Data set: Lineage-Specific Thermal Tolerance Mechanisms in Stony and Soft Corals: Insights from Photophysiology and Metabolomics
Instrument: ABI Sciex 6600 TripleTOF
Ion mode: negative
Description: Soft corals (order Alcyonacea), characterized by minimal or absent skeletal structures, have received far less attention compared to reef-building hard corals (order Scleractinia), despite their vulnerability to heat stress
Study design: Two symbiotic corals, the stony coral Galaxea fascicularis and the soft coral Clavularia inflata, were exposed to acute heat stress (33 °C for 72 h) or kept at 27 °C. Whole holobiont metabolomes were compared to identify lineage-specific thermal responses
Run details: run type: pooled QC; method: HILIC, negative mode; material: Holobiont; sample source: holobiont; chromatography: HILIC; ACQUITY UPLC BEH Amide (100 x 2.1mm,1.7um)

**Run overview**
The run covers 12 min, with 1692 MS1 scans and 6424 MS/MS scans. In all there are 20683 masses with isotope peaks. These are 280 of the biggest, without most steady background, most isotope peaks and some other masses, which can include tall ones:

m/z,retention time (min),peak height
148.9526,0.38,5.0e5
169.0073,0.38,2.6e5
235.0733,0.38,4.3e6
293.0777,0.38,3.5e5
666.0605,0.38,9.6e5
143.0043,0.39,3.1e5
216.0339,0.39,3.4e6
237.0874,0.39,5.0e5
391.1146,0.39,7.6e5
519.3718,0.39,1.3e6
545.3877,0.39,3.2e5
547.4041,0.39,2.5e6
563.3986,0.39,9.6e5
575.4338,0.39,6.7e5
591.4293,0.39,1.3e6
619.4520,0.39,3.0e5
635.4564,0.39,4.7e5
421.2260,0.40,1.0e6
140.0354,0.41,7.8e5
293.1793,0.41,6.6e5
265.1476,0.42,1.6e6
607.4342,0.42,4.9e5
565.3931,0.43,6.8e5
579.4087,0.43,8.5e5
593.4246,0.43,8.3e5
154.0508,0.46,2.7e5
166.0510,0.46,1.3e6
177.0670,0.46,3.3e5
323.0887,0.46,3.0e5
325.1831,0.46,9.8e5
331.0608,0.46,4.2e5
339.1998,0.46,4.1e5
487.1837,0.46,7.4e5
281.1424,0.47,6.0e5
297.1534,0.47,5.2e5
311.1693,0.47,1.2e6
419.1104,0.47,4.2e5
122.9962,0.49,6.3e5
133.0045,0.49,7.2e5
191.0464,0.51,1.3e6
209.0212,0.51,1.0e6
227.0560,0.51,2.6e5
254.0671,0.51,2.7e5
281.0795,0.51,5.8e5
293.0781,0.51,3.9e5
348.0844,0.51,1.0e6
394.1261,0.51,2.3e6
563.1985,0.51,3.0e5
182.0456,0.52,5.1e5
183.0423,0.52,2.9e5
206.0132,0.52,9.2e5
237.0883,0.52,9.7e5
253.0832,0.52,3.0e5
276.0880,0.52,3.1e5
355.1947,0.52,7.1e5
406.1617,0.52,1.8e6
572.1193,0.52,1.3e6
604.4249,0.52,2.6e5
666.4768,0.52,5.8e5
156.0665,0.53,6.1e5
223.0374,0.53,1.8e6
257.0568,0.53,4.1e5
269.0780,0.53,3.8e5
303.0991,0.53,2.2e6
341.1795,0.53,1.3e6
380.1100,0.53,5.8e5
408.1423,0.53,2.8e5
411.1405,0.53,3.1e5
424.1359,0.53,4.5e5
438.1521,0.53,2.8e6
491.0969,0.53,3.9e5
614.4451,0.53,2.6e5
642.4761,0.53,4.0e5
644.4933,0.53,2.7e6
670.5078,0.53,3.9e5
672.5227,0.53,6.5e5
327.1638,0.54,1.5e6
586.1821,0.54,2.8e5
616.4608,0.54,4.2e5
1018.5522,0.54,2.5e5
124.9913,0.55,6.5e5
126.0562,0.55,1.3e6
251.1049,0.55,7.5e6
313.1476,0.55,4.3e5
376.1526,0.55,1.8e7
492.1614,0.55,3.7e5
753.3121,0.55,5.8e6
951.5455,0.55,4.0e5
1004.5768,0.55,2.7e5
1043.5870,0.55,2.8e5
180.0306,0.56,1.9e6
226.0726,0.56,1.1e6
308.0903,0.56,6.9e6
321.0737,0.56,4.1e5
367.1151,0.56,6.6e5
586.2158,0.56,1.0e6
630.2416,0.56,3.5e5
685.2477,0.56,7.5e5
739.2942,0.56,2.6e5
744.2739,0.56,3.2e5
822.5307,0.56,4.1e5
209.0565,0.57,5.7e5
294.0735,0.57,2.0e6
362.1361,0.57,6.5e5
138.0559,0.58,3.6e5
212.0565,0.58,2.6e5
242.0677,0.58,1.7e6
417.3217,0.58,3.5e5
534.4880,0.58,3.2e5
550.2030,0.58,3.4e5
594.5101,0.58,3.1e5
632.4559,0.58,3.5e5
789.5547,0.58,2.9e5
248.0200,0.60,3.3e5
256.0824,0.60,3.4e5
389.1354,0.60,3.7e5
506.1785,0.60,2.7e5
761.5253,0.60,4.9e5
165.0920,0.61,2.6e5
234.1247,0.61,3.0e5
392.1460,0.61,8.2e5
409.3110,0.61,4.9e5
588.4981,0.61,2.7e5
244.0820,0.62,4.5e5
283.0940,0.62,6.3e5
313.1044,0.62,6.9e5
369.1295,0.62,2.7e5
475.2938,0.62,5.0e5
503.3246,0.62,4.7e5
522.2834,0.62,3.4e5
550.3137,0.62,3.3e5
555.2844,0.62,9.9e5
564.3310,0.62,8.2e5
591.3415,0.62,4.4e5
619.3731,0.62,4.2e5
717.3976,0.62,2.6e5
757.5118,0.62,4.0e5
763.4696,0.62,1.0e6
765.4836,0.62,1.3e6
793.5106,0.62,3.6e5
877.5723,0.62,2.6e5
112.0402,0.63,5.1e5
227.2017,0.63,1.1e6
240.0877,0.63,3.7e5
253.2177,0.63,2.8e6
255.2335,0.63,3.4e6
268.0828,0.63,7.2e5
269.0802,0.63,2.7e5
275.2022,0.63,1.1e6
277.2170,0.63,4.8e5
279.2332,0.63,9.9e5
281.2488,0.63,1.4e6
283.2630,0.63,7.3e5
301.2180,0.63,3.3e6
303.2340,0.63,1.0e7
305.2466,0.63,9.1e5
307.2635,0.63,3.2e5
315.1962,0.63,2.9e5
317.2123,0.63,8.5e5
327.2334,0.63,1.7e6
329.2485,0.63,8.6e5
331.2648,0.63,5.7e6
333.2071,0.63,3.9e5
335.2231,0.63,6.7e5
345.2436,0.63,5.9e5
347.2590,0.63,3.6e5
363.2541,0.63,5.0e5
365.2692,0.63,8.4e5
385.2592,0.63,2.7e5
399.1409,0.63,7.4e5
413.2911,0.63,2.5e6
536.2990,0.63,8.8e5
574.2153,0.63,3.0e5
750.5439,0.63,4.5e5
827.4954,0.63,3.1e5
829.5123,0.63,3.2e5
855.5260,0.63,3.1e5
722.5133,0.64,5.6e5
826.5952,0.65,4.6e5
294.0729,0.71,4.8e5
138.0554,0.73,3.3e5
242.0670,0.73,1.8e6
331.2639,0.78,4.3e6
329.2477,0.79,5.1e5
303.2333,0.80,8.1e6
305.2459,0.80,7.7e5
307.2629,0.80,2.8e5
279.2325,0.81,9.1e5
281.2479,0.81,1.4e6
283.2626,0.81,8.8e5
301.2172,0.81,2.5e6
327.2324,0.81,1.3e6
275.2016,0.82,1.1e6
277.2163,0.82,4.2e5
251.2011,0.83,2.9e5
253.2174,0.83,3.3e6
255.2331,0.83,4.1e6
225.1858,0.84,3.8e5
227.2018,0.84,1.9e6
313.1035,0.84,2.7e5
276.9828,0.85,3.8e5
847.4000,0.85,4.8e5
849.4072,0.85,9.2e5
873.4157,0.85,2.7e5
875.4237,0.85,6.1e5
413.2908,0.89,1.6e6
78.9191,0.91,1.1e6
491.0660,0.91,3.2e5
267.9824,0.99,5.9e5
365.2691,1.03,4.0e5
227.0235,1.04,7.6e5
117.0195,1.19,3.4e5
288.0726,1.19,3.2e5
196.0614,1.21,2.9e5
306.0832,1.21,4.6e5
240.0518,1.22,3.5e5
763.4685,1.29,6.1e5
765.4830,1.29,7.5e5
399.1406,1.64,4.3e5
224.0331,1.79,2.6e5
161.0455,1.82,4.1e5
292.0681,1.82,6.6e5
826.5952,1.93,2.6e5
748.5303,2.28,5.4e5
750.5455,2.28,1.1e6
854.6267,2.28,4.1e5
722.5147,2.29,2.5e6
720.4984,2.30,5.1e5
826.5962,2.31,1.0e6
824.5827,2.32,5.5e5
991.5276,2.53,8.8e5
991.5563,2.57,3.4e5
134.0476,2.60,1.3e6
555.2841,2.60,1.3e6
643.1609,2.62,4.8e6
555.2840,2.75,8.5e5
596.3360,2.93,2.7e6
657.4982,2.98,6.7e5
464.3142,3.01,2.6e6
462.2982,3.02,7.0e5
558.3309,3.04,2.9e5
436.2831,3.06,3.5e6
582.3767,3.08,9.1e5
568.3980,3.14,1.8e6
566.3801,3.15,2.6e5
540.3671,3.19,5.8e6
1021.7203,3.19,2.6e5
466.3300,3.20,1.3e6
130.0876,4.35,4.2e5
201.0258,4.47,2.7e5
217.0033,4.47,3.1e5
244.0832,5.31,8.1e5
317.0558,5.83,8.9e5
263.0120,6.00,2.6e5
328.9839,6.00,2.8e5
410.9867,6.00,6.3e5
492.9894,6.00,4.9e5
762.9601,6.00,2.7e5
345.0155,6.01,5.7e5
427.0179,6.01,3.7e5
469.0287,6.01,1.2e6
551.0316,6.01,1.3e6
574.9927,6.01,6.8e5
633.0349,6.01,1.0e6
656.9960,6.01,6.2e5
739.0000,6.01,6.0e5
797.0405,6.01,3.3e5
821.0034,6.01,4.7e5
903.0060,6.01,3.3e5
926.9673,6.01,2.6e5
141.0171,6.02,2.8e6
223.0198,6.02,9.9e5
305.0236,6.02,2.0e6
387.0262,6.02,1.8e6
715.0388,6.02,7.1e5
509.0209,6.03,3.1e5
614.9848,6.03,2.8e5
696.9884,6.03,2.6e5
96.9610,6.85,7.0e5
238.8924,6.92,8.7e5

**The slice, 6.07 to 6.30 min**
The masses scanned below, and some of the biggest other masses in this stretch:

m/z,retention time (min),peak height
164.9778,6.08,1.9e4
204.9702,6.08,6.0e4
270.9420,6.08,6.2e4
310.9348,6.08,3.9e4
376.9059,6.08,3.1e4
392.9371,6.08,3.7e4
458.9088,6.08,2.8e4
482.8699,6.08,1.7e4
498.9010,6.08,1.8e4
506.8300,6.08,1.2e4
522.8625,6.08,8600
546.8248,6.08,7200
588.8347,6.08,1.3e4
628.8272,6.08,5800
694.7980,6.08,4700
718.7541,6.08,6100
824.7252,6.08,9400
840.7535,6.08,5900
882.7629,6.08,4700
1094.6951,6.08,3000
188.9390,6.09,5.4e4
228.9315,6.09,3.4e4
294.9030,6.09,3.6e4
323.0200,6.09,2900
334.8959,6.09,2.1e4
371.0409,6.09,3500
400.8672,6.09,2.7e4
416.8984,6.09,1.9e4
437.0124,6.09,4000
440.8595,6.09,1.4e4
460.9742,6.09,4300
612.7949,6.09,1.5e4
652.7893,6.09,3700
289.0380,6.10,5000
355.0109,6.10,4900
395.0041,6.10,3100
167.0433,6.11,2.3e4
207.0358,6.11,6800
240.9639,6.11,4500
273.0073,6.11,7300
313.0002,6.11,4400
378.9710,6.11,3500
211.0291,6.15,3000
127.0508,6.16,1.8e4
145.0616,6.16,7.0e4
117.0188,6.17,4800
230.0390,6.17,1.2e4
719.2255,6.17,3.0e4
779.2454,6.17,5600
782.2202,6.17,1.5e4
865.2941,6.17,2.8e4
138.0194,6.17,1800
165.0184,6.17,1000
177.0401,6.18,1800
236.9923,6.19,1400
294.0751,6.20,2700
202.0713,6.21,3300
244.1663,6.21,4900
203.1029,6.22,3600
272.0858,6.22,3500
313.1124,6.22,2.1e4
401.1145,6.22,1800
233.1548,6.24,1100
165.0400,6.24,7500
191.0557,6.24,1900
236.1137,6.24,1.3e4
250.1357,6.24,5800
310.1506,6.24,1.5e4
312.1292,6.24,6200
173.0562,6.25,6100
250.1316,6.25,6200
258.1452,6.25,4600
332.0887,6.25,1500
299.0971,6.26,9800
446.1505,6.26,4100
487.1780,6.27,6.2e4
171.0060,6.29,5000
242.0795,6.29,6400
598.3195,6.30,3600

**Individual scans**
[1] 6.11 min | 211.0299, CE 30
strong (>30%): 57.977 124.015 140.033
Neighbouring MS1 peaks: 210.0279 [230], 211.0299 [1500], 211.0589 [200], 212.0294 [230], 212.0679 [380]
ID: Likely formula C7H8N4O2S ([M-H]-, ion C7H7N4O2S-). This scan alone may not settle the call.
Peak assignments: 57.977: CNS-; 124.015: C4H2N3O2-

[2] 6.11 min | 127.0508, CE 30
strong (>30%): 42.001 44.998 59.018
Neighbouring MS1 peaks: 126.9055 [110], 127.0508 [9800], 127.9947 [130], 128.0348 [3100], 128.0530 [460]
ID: Composition C5H7N2O2-; not identified further. This scan alone may not settle the call. Much of the strong signal is not assigned to this ion.

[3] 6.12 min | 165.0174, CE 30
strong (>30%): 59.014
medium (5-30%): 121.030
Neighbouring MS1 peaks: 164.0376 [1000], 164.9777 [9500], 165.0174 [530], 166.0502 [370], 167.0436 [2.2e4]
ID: Likely formula C8H6O4 ([M-H]-, ion C8H5O4-). The spectrum may be mixed.

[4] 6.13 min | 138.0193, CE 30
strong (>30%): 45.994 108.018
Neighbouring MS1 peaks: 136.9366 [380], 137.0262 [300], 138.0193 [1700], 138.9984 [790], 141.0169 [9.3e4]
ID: Composition C6H4NO3-; not identified further. This scan alone may not settle the call. Much of the strong signal is not assigned to this ion.

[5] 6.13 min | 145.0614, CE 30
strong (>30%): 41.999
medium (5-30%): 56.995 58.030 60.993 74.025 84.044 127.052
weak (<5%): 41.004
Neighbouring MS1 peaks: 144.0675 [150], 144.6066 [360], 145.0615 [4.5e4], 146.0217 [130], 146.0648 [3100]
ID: Glutamine, C5H10N2O3, [M-H]-, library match (level 2). SMILES NC(=O)CCC(N)C(=O)O.
Peak assignments: 41.004: C2HO-; 41.999: CNO- cyanate; 58.030: C2H4NO-; 74.025: C2H4NO2- glycinate; 84.044: C4H6NO-; 127.052: C5H7N2O2-

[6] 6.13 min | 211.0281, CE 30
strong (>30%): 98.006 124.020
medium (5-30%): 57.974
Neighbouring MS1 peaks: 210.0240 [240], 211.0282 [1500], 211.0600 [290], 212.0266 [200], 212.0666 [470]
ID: Likely formula C7H8N4O2S ([M-H]-, ion C7H7N4O2S-). This scan alone may not settle the call.
Peak assignments: 57.974: CNS-; 98.006: C4H4NS-

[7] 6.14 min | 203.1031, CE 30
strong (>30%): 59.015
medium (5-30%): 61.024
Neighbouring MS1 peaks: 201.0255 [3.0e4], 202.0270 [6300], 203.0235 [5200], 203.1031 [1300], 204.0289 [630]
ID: Composition C8H15N2O4-; not identified further. This scan alone may not settle the call. The spectrum may be mixed.
Peak assignments: 59.015: C2H3O2-

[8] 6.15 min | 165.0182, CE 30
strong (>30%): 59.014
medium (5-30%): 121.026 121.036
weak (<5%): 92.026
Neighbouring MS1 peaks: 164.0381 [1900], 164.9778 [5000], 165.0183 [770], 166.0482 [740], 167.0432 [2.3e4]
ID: Tentative composition C8H5O4-. The spectrum may be mixed.

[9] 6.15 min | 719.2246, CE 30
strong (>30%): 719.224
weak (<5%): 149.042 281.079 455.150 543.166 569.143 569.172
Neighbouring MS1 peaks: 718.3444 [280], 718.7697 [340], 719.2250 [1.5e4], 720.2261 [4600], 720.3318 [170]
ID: Tentative composition C27H43O22-. This scan alone may not settle the call.
Structure candidates for C27H44O22 [M-H]-, most likely first: CC(C)C1OC(COC2OC(CO)C(O)C(OC3OC(C(=O)O)C(O)C(O)C3O)C2O)C(O)C(OC2OC(C(=O)O)C(O)C(O)C2O)C1O (0.12); other (0.88)
Peak assignments: 281.079: C17H13O4-; 543.166: C24H31O14-; 569.172: C22H33O17-; 719.224: C27H43O22- (precursor)

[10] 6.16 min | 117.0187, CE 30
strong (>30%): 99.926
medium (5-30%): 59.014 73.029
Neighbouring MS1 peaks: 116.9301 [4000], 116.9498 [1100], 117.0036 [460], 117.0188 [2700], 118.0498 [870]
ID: Composition C4H5O4-; not identified further. Much of the strong signal is not assigned to this ion. The spectrum may be mixed.

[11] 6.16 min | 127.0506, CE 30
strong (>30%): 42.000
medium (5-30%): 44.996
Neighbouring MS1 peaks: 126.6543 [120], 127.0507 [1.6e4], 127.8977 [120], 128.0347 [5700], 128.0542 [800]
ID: Composition C5H7N2O2-; not identified further. This scan alone may not settle the call. Much of the strong signal is not assigned to this ion.

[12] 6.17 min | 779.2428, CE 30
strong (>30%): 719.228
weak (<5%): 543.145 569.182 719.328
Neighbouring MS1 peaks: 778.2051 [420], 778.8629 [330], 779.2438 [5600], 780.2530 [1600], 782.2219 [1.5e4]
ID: Appears at about the same time as scan 9, and together they fit one molecule, C27H44O22, as [M-H]- there and [M+CH3COO]- here. The ion is then C29H47O24-.
Peak assignments: 719.228: C27H43O22-

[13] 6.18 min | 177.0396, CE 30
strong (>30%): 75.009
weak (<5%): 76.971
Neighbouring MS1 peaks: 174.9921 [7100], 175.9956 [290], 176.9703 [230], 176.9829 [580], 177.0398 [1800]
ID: Low-mass fragments fit 75.009 C2H3O3-. Candidate ion formulas, none certain: C6H9O6-, score 0.65. If right, neutral C6H10O6, [M-H]-. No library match.

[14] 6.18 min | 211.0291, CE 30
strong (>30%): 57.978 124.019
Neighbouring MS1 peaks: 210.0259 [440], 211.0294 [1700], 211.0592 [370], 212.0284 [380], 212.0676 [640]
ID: Composition C7H7N4O2S-; not identified further. This scan alone may not settle the call. Much of the strong signal is not assigned to this ion.

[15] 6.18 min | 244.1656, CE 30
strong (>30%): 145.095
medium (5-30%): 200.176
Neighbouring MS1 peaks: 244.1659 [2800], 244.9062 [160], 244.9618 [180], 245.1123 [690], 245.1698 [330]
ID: Composition C11H22N3O3-; not identified further. This scan alone may not settle the call. Much of the strong signal is not assigned to this ion.

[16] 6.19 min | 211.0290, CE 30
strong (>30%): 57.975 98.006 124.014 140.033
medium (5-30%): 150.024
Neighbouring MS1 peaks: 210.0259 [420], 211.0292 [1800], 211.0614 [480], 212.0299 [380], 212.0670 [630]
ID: Likely formula C7H8N4O2S ([M-H]-, ion C7H7N4O2S-).
Peak assignments: 57.975: CNS-; 98.006: C4H4NS-; 124.014: C4H2N3O2-

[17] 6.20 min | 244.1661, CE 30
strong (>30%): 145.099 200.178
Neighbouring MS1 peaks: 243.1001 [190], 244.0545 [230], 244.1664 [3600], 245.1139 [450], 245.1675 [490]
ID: Composition C11H22N3O3-; not identified further. Likely class: Carboxylic acids and derivatives.
Peak assignments: 145.099: C6H13N2O2-

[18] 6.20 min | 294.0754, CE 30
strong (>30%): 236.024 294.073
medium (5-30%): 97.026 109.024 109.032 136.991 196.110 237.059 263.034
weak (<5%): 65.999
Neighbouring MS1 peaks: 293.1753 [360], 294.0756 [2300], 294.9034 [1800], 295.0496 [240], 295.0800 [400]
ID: Neutral losses: CH5N to 263.034. Candidate ion formulas, none certain: C9H16N3O6S-, score 0.24. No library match.

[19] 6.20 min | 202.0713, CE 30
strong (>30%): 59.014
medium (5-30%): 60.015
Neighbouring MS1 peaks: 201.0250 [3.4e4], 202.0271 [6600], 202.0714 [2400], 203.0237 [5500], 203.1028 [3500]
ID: Likely formula C8H13NO5 ([M-H]-, ion C8H12NO5-). This scan alone may not settle the call. The spectrum may be mixed.
Peak assignments: 59.014: C2H3O2-

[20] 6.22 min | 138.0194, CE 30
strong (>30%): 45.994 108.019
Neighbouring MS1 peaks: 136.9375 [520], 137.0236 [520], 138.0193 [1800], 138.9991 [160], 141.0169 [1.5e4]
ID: Composition C6H4NO3-; not identified further. This scan alone may not settle the call. Much of the strong signal is not assigned to this ion.

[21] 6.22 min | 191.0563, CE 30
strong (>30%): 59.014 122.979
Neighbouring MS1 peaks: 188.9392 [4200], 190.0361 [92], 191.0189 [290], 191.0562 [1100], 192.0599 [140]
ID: Composition C7H11O6-; not identified further. This scan alone may not settle the call. Much of the strong signal is not assigned to this ion.

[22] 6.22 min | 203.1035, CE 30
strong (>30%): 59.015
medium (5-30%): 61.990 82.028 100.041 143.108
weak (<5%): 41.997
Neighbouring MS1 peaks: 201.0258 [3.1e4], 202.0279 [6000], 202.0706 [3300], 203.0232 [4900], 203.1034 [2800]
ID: Tentative composition C8H15N2O4-. This scan alone may not settle the call. The spectrum may be mixed.
Peak assignments: 41.997: CNO-; 59.015: C2H3O2-; 100.041: C4H6NO2-

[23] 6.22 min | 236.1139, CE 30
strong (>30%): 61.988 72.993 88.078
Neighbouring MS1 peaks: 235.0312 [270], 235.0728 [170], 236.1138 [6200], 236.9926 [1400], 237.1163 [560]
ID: Tentative composition C9H18NO6-.
Peak assignments: 72.993: C2HO3-; 88.078: C4H10NO-

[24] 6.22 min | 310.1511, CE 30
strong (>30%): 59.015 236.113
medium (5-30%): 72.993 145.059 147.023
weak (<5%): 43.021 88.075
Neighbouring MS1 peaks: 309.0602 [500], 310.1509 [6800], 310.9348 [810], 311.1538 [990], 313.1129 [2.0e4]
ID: Candidate ion formulas, none certain: C12H24NO8-, score 0.79. If C12H24NO8-: peaks explained: 236.113 C9H18NO6-, 72.993 C2HO3-, 59.015 C2H3O2-. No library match.

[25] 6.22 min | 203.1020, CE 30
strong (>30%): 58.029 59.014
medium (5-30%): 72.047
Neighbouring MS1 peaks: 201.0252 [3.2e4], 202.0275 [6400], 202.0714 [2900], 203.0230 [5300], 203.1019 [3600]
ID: Likely formula C8H16N2O4 ([M-H]-, ion C8H15N2O4-). This scan alone may not settle the call. The spectrum may be mixed.
Peak assignments: 58.029: C2H4NO-; 59.014: C2H3O2-

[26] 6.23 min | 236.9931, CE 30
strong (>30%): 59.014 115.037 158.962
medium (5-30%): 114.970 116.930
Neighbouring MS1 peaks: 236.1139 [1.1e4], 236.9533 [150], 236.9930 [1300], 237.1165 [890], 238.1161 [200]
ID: Tentative composition C3H11O8P2-.
Peak assignments: 59.014: C2H3O2-; 158.962: CH5O5P2-

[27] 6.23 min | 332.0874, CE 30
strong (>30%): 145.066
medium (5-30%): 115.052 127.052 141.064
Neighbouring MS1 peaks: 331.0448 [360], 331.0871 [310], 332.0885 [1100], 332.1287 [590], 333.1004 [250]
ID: Tentative composition C13H13F3N3O4-.
Structure candidates for C13H14F3N3O4 [M-H]-, most likely first: O=C(O)CCCC(=O)NNC(=O)Nc1ccc(C(F)(F)F)cc1 (0.15); other (0.85)
Peak assignments: 115.052: C4H7N2O2-; 141.064: C4H8F3N2-

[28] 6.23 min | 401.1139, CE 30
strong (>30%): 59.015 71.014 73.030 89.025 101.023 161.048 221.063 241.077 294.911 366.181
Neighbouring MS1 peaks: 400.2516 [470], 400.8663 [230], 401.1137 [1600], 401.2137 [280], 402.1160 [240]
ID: Low-mass fragments fit 73.030 C3H5O2-, 71.014 C3H3O2-. No formula scored well. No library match.

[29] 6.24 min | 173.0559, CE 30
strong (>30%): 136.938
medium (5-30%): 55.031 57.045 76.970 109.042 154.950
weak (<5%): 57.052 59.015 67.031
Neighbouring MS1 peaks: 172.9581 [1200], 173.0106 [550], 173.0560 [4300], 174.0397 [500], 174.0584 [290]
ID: Tentative composition C6H9N2O4-. Another ion of the same compound would help confirm this. Much of the strong signal is not assigned to this ion.

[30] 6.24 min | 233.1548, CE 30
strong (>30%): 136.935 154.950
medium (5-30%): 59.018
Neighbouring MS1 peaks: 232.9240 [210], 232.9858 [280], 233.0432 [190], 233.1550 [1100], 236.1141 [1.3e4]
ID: Likely inorganic or metal-containing ion. This scan alone may not settle the call.

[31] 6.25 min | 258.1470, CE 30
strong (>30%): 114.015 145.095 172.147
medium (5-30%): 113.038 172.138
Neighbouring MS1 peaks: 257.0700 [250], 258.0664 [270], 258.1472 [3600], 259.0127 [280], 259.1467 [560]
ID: Tentative composition C11H20N3O4-. This scan alone may not settle the call. Much of the strong signal is not assigned to this ion.

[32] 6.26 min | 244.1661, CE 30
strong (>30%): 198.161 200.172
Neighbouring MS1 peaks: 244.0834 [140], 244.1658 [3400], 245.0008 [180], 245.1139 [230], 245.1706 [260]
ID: Composition C11H22N3O3-; not identified further. Likely class: Carboxylic acids and derivatives. This scan alone may not settle the call.
Peak assignments: 198.161: C10H20N3O-

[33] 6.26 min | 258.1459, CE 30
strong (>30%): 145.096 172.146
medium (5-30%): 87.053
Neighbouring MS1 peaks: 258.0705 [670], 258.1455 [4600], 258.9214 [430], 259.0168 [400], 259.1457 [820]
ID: Tentative composition C11H20N3O4-. This scan alone may not settle the call.
Structure candidates for C11H21N3O4 [M-H]-, most likely first: CC(=O)NC(C)C(=O)NC(CCCCN)C(=O)O (in silico) (0.08); Hydroxyprolyl-Lysine, NCCCCC(NC(=O)C1CC(O)CN1)C(=O)O (0.03); other (0.89)

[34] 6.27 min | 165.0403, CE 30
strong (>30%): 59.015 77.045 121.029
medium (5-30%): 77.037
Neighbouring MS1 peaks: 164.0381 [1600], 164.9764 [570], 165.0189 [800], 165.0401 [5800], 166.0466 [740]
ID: Tentative composition C5H9O6-. Much of the strong signal is not assigned to this ion.

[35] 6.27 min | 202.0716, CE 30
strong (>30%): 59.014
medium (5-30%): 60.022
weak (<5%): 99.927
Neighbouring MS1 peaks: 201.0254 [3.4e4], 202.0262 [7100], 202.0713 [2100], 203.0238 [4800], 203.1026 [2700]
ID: Likely formula C8H13NO5 ([M-H]-, ion C8H12NO5-). This scan alone may not settle the call. The spectrum may be mixed.
Peak assignments: 59.014: C2H3O2-

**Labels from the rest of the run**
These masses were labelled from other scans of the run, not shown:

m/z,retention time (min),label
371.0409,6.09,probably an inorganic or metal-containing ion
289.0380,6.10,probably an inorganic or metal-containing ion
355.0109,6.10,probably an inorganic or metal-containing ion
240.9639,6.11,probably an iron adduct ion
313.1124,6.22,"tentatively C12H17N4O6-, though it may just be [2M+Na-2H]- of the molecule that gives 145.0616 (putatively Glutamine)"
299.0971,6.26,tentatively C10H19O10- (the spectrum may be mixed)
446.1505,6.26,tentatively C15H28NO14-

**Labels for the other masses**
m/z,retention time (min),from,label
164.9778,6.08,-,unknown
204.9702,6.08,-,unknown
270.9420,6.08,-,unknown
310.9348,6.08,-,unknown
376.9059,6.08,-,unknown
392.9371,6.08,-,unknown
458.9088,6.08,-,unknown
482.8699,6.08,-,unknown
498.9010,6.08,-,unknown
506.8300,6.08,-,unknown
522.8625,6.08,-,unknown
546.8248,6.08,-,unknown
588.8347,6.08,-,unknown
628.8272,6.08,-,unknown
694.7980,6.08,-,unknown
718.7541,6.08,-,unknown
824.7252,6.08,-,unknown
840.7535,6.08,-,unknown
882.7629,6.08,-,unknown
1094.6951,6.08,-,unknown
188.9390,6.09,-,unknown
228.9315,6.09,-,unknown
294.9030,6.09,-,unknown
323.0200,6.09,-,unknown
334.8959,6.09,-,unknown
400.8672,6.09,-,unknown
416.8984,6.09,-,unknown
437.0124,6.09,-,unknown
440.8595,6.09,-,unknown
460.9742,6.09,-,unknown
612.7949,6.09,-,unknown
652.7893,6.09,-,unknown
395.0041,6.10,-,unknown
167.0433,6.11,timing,probably [M+Na-2H]- of the molecule that gives 145.0616 (putatively Glutamine)
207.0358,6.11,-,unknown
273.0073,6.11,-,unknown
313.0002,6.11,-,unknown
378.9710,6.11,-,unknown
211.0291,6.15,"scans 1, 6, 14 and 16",probably C7H8N4O2S [M-H]-
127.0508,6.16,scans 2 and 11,probably C5H7N2O2- (the spectrum may be mixed)
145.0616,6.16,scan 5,"putatively Glutamine, C5H10N2O3 [M-H]-"
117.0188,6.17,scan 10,probably C4H5O4- (the spectrum may be mixed)
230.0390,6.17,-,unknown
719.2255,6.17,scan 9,"tentatively C27H43O22-, which with 779.2454 and 782.2202 fits [M-H]- of C27H44O22"
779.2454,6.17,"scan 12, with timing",probably [M+CH3COO]- of the molecule that gives 719.2255 (tentatively C27H44O22)
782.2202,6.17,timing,probably [M+NO3]- of the molecule that gives 719.2255 (tentatively C27H44O22)
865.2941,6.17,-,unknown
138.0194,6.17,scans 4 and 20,probably C6H4NO3- (the spectrum may be mixed)
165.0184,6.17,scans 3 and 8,probably C8H6O4 [M-H]- (the spectrum may be mixed)
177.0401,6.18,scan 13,unknown
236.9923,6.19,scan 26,tentatively C3H11O8P2-
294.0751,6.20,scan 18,unknown
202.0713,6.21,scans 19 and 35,probably C8H13NO5 [M-H]- (the spectrum may be mixed)
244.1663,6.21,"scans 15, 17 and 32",probably C11H22N3O3- (the spectrum may be mixed)
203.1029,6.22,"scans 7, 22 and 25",probably C8H16N2O4 [M-H]- (the spectrum may be mixed)
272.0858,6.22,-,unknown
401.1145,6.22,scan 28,unknown
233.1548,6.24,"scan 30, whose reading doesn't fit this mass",unknown
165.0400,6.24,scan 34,tentatively C5H9O6- (the spectrum may be mixed)
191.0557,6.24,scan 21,probably C7H11O6- (the spectrum may be mixed)
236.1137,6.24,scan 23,tentatively C9H18NO6-
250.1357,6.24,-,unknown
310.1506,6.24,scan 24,unknown
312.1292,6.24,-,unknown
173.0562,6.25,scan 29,tentatively C6H9N2O4- (the spectrum may be mixed)
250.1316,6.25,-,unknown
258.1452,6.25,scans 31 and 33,tentatively C11H20N3O4- (the spectrum may be mixed)
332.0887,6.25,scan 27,tentatively C13H13F3N3O4-
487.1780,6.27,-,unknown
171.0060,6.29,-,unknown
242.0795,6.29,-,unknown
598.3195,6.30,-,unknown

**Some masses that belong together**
- At 6.16 min, 2 masses probably come from one molecule, putatively Glutamine (C5H10N2O3): 145.0616 [M-H]- and 167.0433 [M+Na-2H]-.
- At 6.17 min, 3 masses probably come from one molecule, C27H44O22: 719.2255 [M-H]-, 779.2454 [M+CH3COO]- and 782.2202 [M+NO3]-.